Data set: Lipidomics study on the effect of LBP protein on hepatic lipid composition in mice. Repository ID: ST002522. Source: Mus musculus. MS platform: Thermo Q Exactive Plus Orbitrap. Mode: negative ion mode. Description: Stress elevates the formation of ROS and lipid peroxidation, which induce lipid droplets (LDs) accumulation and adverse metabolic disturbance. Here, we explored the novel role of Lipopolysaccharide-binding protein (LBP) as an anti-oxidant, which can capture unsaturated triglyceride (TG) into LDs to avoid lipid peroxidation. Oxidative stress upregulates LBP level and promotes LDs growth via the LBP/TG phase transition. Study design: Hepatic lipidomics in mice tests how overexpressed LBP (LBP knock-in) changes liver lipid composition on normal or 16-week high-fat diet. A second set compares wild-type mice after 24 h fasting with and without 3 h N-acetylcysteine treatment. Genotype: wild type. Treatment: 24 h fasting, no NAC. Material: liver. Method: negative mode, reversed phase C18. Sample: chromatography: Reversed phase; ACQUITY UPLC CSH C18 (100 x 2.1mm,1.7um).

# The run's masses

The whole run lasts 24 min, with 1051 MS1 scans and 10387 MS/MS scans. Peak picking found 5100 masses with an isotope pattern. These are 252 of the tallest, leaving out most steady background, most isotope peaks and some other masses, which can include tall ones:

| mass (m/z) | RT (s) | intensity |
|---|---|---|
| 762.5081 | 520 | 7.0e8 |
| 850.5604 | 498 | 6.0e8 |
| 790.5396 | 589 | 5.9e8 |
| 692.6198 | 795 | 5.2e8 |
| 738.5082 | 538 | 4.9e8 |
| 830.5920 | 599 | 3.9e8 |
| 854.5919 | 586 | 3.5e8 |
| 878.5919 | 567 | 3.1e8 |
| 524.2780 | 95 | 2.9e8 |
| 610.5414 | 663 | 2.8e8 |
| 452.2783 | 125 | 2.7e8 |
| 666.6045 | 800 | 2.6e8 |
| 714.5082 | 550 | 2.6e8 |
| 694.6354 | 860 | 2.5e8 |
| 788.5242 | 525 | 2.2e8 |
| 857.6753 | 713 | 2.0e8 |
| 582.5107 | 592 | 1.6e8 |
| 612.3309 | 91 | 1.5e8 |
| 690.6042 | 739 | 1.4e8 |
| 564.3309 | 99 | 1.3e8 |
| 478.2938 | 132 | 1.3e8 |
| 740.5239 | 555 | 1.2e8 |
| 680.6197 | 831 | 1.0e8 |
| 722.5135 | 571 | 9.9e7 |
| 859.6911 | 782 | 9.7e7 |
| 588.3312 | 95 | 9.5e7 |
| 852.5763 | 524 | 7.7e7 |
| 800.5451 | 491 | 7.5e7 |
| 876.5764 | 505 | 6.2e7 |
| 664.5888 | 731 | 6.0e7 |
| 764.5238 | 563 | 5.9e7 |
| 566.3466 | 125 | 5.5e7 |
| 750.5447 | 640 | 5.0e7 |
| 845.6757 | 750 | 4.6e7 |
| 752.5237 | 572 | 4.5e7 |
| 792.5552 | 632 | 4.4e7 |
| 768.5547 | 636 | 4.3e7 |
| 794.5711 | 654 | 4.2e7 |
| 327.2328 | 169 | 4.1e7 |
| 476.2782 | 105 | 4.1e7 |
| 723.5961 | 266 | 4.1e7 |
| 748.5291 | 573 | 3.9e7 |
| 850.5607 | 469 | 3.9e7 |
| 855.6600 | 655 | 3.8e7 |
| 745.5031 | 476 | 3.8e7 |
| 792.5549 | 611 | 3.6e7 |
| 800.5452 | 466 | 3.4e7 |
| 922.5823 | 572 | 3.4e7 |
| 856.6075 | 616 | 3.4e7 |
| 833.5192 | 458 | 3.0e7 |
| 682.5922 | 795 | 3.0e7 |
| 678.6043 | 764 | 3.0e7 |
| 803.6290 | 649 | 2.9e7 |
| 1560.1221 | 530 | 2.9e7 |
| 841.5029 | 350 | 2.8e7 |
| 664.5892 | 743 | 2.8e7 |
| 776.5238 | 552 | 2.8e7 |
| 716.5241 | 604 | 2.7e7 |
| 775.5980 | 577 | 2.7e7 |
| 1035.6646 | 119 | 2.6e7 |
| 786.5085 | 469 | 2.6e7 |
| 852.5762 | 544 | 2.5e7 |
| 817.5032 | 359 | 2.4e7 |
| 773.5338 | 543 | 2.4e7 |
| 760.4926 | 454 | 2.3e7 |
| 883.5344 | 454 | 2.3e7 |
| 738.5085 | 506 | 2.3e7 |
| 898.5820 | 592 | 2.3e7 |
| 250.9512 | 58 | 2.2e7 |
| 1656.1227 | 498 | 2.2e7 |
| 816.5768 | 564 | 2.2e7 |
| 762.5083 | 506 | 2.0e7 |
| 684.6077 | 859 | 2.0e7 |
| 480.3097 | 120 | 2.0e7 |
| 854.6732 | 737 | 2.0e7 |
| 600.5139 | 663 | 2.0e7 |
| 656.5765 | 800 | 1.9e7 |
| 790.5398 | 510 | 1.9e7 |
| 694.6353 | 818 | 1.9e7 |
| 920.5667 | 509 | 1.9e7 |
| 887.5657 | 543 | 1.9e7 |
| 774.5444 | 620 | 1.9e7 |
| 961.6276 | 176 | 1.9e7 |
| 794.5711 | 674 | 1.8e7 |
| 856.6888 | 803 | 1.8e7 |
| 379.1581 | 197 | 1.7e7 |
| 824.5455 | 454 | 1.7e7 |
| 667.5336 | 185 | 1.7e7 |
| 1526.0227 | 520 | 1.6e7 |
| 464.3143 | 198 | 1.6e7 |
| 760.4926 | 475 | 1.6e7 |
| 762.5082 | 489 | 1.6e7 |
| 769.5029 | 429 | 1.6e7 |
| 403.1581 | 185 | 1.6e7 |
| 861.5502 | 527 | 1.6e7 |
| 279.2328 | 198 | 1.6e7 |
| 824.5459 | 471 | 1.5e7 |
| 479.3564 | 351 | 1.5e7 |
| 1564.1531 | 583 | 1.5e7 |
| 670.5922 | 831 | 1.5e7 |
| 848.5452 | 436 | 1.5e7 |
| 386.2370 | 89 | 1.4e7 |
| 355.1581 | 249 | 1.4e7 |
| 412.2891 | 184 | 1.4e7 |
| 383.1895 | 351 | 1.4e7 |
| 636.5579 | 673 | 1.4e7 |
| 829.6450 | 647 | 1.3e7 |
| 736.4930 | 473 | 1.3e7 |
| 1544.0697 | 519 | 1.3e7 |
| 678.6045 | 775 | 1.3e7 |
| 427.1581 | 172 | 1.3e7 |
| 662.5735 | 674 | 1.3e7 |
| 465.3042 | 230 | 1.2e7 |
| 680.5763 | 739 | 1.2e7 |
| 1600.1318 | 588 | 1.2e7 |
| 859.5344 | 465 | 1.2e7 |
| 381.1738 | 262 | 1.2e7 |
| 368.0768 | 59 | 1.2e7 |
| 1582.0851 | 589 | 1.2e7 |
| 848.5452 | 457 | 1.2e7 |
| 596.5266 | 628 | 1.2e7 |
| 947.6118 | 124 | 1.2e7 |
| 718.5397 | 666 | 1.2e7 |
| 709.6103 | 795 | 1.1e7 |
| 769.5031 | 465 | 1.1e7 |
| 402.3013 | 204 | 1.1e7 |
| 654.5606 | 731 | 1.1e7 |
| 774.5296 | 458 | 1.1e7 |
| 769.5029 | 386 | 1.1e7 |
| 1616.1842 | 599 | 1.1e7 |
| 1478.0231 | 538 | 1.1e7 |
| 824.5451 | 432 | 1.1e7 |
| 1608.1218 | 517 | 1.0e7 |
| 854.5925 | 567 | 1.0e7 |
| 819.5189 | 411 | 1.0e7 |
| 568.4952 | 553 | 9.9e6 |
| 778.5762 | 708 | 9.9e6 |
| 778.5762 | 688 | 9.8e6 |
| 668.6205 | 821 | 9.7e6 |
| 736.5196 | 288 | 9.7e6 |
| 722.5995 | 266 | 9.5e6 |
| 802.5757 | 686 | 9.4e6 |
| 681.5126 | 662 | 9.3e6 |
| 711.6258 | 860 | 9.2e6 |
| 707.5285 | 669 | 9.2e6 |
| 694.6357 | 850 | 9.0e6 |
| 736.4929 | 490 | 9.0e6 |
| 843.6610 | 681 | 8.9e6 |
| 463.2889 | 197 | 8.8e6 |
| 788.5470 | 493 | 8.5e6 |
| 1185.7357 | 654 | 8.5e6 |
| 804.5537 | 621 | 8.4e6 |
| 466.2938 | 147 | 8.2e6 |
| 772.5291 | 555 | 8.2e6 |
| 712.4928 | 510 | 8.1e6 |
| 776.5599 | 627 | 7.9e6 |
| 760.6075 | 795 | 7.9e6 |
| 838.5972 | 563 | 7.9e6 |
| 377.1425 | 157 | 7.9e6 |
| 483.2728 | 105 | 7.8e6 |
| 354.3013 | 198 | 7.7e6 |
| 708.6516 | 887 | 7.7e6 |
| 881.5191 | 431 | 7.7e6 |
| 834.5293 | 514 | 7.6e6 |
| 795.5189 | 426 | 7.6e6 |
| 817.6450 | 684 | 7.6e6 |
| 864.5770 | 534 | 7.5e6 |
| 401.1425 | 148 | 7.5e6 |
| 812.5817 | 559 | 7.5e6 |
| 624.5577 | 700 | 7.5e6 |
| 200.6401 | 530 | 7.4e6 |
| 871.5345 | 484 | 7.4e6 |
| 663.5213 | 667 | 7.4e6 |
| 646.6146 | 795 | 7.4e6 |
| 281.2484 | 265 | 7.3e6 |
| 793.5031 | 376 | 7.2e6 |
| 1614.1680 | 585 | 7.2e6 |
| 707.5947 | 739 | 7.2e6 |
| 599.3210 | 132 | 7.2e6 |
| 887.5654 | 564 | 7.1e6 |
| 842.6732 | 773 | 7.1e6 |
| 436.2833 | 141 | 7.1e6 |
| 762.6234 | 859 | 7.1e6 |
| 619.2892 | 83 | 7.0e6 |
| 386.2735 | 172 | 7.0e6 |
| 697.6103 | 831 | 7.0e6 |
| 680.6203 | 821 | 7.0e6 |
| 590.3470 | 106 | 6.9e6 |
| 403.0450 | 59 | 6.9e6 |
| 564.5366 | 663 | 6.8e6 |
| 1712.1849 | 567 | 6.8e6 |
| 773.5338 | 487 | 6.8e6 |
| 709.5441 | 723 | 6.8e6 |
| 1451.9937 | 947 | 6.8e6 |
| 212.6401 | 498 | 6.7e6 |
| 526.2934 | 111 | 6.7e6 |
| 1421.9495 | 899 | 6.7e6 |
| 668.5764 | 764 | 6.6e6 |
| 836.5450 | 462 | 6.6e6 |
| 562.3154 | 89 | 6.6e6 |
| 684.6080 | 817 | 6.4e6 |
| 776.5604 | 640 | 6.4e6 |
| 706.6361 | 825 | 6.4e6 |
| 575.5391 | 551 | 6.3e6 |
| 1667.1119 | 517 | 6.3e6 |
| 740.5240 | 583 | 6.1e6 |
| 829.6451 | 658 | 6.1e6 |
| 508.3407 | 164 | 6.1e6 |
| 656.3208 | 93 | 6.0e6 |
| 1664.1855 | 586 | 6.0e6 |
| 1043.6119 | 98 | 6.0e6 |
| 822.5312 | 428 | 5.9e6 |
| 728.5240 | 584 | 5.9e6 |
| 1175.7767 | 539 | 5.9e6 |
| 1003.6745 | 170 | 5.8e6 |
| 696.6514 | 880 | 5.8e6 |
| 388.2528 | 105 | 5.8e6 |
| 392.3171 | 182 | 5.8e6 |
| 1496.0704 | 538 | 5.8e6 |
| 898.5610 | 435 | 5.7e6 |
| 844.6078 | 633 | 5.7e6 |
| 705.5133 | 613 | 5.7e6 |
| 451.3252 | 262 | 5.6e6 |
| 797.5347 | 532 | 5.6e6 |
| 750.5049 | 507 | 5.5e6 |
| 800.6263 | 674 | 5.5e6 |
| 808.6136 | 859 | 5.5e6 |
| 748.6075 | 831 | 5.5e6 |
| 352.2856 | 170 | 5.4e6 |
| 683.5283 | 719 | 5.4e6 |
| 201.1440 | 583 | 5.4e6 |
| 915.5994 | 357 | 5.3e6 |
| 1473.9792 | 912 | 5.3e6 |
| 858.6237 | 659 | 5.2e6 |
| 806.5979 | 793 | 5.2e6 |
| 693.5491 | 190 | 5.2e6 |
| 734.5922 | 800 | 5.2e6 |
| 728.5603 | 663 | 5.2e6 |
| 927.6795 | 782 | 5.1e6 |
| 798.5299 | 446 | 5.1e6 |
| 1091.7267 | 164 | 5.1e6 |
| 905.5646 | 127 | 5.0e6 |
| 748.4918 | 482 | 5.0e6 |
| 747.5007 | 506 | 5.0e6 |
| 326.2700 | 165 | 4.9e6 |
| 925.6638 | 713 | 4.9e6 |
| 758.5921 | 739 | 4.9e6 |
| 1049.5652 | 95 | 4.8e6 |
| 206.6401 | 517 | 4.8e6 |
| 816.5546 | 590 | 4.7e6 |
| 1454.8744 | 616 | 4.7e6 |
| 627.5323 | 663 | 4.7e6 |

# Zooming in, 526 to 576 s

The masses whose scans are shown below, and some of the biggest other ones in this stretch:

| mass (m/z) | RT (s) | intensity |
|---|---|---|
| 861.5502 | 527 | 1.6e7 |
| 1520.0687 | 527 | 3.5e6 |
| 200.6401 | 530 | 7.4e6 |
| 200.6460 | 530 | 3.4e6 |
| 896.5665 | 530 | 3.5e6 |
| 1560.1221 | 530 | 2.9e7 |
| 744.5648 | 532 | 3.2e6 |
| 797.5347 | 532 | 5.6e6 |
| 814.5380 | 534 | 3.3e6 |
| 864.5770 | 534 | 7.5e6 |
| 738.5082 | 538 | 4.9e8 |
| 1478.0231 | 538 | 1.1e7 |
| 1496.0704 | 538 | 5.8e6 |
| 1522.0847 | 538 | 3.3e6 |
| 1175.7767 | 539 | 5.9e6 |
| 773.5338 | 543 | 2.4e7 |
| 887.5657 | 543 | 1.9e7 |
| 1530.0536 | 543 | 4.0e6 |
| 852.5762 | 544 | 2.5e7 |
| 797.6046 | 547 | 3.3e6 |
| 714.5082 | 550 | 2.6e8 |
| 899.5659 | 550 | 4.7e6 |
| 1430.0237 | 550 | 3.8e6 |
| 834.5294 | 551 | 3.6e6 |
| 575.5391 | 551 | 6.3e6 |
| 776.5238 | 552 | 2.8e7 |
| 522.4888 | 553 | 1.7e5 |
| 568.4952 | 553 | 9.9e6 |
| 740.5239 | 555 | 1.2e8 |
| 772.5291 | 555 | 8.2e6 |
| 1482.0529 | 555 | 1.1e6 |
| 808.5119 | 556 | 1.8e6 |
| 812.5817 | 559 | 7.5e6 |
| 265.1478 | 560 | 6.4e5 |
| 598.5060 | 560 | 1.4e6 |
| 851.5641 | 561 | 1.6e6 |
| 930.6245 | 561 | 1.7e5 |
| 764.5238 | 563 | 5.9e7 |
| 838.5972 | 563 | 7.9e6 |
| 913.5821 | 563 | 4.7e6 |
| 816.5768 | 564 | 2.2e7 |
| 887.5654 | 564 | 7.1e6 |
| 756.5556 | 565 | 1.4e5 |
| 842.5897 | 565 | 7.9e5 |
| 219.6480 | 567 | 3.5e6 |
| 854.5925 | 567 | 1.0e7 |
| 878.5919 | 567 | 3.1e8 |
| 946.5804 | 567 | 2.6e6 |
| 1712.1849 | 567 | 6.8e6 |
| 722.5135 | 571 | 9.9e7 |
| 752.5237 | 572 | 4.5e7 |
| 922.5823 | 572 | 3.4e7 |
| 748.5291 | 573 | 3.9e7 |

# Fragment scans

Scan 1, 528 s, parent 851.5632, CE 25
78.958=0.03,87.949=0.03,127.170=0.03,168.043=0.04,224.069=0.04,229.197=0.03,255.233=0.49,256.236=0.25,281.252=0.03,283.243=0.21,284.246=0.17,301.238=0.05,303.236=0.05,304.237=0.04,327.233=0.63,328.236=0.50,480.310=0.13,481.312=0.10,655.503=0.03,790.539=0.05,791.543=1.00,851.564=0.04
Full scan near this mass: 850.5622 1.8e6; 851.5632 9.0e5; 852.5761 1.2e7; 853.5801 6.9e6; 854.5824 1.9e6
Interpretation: Ion formula C47H81NO10P-; adduct and structure open. What was isolated is the M+1 isotope of that ion.

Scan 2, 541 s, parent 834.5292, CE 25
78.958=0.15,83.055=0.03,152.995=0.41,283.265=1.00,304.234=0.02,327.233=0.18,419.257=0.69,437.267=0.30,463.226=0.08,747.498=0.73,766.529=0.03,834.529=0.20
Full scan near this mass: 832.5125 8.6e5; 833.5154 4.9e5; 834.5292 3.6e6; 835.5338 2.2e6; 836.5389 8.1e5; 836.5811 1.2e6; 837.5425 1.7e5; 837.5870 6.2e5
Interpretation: Lipid: PS 18:0_22:6 (C46H78NO10P, [M-H]-). Double-bond positions are not determined.
Fragment ions: 834.529 = precursor; 747.498 = C43H72O8P- (C3H5NO2 lost); 463.226 = C25H36O6P-; 437.267 = C21H42O7P-; 419.257 = C21H40O6P-; 327.233 = C22H31O2-; 283.265 = C18H35O2-; 152.995 = C3H6O5P-

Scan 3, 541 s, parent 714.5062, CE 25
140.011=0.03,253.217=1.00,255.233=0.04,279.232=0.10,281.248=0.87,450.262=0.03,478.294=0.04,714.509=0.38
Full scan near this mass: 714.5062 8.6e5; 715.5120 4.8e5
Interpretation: Fragments are those of a phosphatidylethanolamine. Mass fits PE 16:1_18:1, C39H74NO8P, as [M-H]-. Double-bond positions are not determined.
Fragment ions: 714.509 = precursor; 281.248 = C18H33O2-; 279.232 = C18H31O2-; 253.217 = C16H29O2-

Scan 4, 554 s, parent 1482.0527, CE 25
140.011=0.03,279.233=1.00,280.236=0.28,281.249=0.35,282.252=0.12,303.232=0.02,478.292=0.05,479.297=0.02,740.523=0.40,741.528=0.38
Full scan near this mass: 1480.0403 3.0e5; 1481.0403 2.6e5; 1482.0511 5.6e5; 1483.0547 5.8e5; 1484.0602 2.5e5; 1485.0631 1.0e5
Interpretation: Ion formula probably C82H151N2O16P2-. This ion alone may not settle the call.
Fragment ions: 281.249 = C18H33O2-; 279.233 = C18H31O2-

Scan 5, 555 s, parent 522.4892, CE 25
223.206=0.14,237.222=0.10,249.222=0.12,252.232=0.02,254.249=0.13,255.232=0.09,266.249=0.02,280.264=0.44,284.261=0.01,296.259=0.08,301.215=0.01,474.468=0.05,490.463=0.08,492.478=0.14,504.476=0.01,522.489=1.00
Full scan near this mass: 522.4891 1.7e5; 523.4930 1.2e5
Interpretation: Ion formula C33H64NO3-; adduct and structure open.
Fragment ions: 522.489 = precursor; 492.478 = C32H62NO2- (CH2O lost); 490.463 = C32H60NO2- (CH4O lost); 474.468 = C32H60NO- (CH4O2 lost); 296.259 = C18H34NO2-; 280.264 = C18H34NO-; 266.249 = C17H32NO-; 255.232 = C16H31O2-; 254.249 = C16H32NO-; 252.232 = C16H30NO-; 249.222 = C17H29O-; 237.222 = C16H29O-; 223.206 = C15H27O-

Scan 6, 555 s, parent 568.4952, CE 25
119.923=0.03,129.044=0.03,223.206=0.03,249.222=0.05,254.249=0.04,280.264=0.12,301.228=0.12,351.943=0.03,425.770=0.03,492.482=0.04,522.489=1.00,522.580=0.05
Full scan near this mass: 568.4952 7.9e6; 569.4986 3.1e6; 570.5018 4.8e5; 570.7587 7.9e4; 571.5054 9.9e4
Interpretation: Ion formula C34H66NO5-; adduct and structure open.
Fragment ions: 522.489 = C33H64NO3- (CH2O2 lost); 280.264 = C18H34NO-; 249.222 = C17H29O-

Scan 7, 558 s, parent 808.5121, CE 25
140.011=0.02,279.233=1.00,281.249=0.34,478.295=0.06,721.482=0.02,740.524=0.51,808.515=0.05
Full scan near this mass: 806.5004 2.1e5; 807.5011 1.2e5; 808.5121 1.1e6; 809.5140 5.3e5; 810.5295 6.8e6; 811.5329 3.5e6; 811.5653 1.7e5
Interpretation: Ion formula C42H76NNaO10P-; adduct and structure open. Class: Glycerophospholipids. This ion alone may not settle the call.
Fragment ions: 808.515 = precursor; 740.524 = C41H75NO8P- (CHNaO2 lost); 478.295 = C23H45NO7P-; 281.249 = C18H33O2-; 279.233 = C18H31O2-

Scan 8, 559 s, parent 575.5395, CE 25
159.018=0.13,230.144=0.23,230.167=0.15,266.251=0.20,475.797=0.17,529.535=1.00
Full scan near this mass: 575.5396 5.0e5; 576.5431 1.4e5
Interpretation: Tentative formulas, best first: C38H71O3- 0.21.

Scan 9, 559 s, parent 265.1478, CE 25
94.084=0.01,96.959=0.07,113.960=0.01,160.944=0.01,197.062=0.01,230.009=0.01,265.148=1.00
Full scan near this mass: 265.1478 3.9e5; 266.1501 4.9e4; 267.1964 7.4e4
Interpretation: Likely Dodecyl sulfate, CCCCCCCCCCCCOS(=O)(=O)O or a close isomer (C12H26O4S, [M-H]-). Class: Organic sulfuric acids and derivatives. A better scan would help confirm this.
Fragment ions: 265.148 = precursor; 96.959 = HO4S-

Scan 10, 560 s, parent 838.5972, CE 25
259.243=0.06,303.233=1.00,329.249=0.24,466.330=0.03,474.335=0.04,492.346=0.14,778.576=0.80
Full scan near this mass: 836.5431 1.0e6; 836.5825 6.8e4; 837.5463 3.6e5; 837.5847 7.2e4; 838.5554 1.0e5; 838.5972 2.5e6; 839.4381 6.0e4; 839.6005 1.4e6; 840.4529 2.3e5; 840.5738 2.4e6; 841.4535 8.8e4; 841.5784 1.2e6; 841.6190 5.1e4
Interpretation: C47H85NO9P-; most likely C46H84NO7P as [M+HCOO]-. No structure assigned. Class: Glycerophospholipids.
Fragment ions: 778.576 = C45H81NO7P- (C2H4O2 lost); 492.346 = C25H51NO6P-; 474.335 = C25H49NO5P-; 329.249 = C22H33O2-; 303.233 = C20H31O2-; 259.243 = C19H31-

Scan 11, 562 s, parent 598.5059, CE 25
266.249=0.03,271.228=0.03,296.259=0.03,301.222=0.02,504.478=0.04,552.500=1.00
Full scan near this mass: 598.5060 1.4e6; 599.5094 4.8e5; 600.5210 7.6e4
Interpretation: Ion formula C35H68NO6-; adduct and structure open.
Fragment ions: 552.500 = C34H66NO4- (CH2O2 lost)

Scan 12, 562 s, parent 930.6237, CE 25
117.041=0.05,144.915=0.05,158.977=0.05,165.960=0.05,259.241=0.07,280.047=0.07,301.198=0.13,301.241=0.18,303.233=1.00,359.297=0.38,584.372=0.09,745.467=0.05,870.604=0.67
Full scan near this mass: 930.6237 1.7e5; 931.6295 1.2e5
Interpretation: Level 3: PC 20:4_24:4 | C52H88NO8P | [M+HCOO]-. Double-bond positions are not determined.
Fragment ions: 870.604 = C51H85NO8P- (C2H4O2 lost); 584.372 = C31H55NO7P-; 303.233 = C20H31O2-; 301.241 = C20H31NO-•; 280.047 = C12H10NO7-

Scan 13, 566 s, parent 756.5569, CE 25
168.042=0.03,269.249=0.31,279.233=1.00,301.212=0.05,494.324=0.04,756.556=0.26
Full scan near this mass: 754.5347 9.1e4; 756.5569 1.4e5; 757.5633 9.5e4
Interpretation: Ion formula C42H79NO8P-; adduct and structure open.
Fragment ions: 756.556 = precursor; 494.324 = C24H49NO7P-; 279.233 = C18H31O2-; 269.249 = C17H33O2-

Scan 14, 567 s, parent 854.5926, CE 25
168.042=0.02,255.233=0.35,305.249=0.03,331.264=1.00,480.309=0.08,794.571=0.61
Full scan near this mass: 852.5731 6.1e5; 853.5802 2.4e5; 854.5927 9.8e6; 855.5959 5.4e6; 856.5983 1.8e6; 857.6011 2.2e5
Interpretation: [M+HCOO]- of PC 16:0_22:4, C46H84NO8P (rule-based lipid annotation). Chain lengths come from the fragments; sn-positions and double-bond positions are open.
Fragment ions: 794.571 = C45H81NO8P- (C2H4O2 lost); 480.309 = C23H47NO7P-; 331.264 = C22H35O2-; 255.233 = C16H31O2-

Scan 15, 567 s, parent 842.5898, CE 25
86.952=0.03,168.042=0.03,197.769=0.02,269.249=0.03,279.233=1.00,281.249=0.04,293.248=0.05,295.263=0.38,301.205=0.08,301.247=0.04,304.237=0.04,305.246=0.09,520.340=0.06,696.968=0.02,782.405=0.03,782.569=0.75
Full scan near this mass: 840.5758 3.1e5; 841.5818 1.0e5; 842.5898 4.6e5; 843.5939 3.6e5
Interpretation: Lipid: PC 18:2_19:1 (C45H84NO8P, [M+HCOO]-). Chain lengths come from the fragments; sn-positions and double-bond positions are open.
Fragment ions: 782.569 = C44H81NO8P- (C2H4O2 lost); 520.340 = C26H51NO7P-; 295.263 = C19H35O2-; 293.248 = C19H33O2-; 279.233 = C18H31O2-

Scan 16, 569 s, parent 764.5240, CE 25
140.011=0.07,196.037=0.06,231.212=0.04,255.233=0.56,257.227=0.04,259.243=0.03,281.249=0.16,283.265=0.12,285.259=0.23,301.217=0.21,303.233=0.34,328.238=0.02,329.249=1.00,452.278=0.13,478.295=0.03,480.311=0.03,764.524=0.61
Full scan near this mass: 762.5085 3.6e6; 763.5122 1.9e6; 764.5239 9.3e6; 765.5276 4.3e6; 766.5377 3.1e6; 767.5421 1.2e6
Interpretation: PE 16:0_22:5, C43H76NO8P, [M-H]-; phosphatidylethanolamine by its class-specific fragments. Chain lengths come from the fragments; sn-positions and double-bond positions are open.
Fragment ions: 764.524 = precursor; 452.278 = C21H43NO7P-; 329.249 = C22H33O2-; 303.233 = C20H31O2-; 301.217 = C20H29O2-; 285.259 = C21H33-; 281.249 = C18H33O2-; 255.233 = C16H31O2-; 196.037 = C5H11NO5P-; 140.011 = C2H7NO4P-

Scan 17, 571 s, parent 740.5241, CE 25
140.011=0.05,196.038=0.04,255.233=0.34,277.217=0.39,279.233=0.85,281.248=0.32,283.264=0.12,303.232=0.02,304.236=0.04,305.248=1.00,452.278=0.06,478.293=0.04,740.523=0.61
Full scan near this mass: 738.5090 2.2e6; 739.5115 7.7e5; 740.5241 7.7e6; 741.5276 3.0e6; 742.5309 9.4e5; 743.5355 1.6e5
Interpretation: PE 36:3, C41H76NO8P, [M-H]-; phosphatidylethanolamine by its class-specific fragments.
Fragment ions: 740.523 = precursor; 452.278 = C21H43NO7P-; 305.248 = C20H33O2-; 283.264 = C18H35O2-; 281.248 = C18H33O2-; 279.233 = C18H31O2-; 277.217 = C18H29O2-; 255.233 = C16H31O2-; 196.038 = C5H11NO5P-; 140.011 = C2H7NO4P-

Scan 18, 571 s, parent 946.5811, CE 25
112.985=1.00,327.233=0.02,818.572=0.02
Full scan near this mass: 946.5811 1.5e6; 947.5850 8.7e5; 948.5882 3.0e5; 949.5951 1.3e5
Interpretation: Ion formula C50H86NNaO12P-; adduct and structure open. This ion alone may not settle the call.
Fragment ions: 112.985 = C2H2NaO4-

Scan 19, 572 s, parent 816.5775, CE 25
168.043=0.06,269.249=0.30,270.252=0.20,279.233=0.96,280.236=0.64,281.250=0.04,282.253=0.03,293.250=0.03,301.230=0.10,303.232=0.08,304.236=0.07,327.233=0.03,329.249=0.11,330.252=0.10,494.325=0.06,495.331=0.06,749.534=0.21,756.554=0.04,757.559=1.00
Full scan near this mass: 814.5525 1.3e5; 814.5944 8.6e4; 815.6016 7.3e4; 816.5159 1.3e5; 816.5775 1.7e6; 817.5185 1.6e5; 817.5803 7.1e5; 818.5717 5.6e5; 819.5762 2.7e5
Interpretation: phosphatidylcholine; PC 17:0_18:2; C43H82NO8P; [M+HCOO]-.
Fragment ions: 756.554 = C42H79NO8P- (C2H4O2 lost); 749.534 = C40H78O10P- (C4H5N lost); 495.331 = C28H47O7-; 494.325 = C24H49NO7P-; 329.249 = C22H33O2-; 303.232 = C20H31O2-; 279.233 = C18H31O2-; 269.249 = C17H33O2-; 168.043 = C4H11NO4P-

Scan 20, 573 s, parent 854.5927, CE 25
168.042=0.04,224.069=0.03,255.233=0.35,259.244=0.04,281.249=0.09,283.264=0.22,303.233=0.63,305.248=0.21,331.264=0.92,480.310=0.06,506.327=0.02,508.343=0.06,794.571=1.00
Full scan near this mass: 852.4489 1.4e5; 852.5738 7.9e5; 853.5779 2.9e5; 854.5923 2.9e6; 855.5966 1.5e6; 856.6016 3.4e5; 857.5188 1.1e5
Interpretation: Fragments are those of a phosphatidylcholine. Mass fits PC 38:4, C46H84NO8P, as [M+HCOO]-. Sum composition; the individual chains are not resolved.
Fragment ions: 794.571 = C45H81NO8P- (C2H4O2 lost); 480.310 = C23H47NO7P-; 331.264 = C22H35O2-; 305.248 = C20H33O2-; 303.233 = C20H31O2-; 283.264 = C18H35O2-; 281.249 = C18H33O2-; 255.233 = C16H31O2-; 168.042 = C4H11NO4P-

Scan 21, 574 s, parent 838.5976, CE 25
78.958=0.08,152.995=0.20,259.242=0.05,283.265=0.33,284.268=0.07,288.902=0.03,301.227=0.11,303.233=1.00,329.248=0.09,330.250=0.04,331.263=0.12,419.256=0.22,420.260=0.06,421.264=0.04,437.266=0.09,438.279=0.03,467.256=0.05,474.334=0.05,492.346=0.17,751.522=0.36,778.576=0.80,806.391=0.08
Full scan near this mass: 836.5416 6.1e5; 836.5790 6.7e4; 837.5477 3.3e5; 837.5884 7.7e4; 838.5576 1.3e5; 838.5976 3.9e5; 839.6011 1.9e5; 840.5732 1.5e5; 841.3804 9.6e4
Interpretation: C47H85NO9P-; most likely C46H84NO7P as [M+HCOO]-. No structure assigned.
Fragment ions: 778.576 = C45H81NO7P- (C2H4O2 lost); 492.346 = C25H51NO6P-; 474.334 = C25H49NO5P-; 467.256 = C25H40O6P-; 437.266 = C21H42O7P-; 419.256 = C21H40O6P-; 331.263 = C22H35O2-; 329.248 = C22H33O2-; 303.233 = C20H31O2-; 283.265 = C18H35O2-; 259.242 = C19H31-

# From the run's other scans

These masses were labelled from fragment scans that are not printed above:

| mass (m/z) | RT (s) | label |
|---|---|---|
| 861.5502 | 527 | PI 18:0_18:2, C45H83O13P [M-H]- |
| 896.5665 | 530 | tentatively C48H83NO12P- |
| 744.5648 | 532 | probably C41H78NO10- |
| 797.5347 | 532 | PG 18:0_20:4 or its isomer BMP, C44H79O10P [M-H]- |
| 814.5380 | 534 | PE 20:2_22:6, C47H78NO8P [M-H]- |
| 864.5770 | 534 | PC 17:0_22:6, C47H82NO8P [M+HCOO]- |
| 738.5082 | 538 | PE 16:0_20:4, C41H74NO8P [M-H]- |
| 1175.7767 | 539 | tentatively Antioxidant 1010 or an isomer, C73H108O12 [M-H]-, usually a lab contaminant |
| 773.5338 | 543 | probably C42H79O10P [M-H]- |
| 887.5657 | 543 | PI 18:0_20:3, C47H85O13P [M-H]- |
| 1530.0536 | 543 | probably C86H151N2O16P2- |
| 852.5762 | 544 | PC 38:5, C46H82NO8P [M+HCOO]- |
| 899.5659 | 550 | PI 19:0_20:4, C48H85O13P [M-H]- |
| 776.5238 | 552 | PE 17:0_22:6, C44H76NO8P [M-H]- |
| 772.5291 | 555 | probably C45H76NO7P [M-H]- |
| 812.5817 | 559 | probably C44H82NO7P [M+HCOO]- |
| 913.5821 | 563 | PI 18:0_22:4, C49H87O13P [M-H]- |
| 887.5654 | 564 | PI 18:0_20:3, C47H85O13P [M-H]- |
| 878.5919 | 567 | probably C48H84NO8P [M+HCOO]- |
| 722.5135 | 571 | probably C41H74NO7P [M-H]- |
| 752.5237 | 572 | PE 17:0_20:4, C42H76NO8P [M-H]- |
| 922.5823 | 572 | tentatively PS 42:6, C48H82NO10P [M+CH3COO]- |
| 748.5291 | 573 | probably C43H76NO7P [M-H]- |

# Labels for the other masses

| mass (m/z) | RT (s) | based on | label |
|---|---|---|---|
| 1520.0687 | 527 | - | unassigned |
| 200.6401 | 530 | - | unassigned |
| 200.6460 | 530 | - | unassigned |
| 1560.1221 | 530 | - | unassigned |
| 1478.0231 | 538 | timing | probably [2M-H]- of the molecule that gives 738.5082 (PE 16:0_20:4) |
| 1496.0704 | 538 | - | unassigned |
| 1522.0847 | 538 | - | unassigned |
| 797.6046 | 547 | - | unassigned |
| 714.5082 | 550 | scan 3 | PE 16:1_18:1, C39H74NO8P [M-H]- |
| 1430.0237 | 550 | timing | probably [2M-H]- of the molecule that gives 714.5082 (PE 16:1_18:1) |
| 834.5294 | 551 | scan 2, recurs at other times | PS 18:0_22:6, C46H78NO10P [M-H]- (perhaps background, or a peak's tail) |
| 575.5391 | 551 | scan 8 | unassigned |
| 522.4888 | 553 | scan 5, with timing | C33H64NO3-, probably an in-source fragment of the molecule that gives 568.4952 (C34H66NO5-) |
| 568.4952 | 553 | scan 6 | C34H66NO5- |
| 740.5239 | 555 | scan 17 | PE 36:3, C41H76NO8P [M-H]- |
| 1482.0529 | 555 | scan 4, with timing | probably [2M-H]- of the molecule that gives 740.5239 (PE 36:3) |
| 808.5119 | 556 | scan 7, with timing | probably [M-H+HCOONa]- of the molecule that gives 740.5239 (PE 36:3) |
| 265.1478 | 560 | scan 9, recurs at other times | likely Dodecyl sulfate or an isomer, C12H26O4S [M-H]-, usually a lab contaminant (perhaps background, or a peak's tail) |
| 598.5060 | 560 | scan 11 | C35H68NO6- |
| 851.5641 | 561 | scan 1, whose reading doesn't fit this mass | unassigned |
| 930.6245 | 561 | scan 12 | PC 20:4_24:4, C52H88NO8P [M+HCOO]- |
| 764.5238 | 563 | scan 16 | PE 16:0_22:5, C43H76NO8P [M-H]- |
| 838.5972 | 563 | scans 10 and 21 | probably C46H84NO7P [M+HCOO]- |
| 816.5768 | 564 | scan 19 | PC 17:0_18:2, C43H82NO8P [M+HCOO]- |
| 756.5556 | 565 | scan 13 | C42H79NO8P- |
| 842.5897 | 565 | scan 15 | PC 18:2_19:1, C45H84NO8P [M+HCOO]- |
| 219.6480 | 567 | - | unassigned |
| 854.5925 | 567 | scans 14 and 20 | PC 16:0_22:4, C46H84NO8P [M+HCOO]- |
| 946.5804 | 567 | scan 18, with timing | probably [M+HCOO+HCOONa]- of the molecule that gives 878.5919 (C48H84NO8P) |
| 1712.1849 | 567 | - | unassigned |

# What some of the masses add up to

- At 538 s, 2 masses probably come from one molecule, PE 16:0_20:4 (C41H74NO8P): 738.5082 [M-H]- and 1478.0231 [2M-H]-.
- At 550 s, 2 masses probably come from one molecule, PE 16:1_18:1 (C39H74NO8P): 714.5082 [M-H]- and 1430.0237 [2M-H]-.
- At 555 s, 3 masses probably come from one molecule, PE 36:3 (C41H76NO8P): 740.5239 [M-H]-, 808.5119 [M-H+HCOONa]- and 1482.0529 [2M-H]-.
- At 567 s, 2 masses probably come from one molecule, C48H84NO8P: 878.5919 [M+HCOO]- and 946.5804 [M+HCOO+HCOONa]-.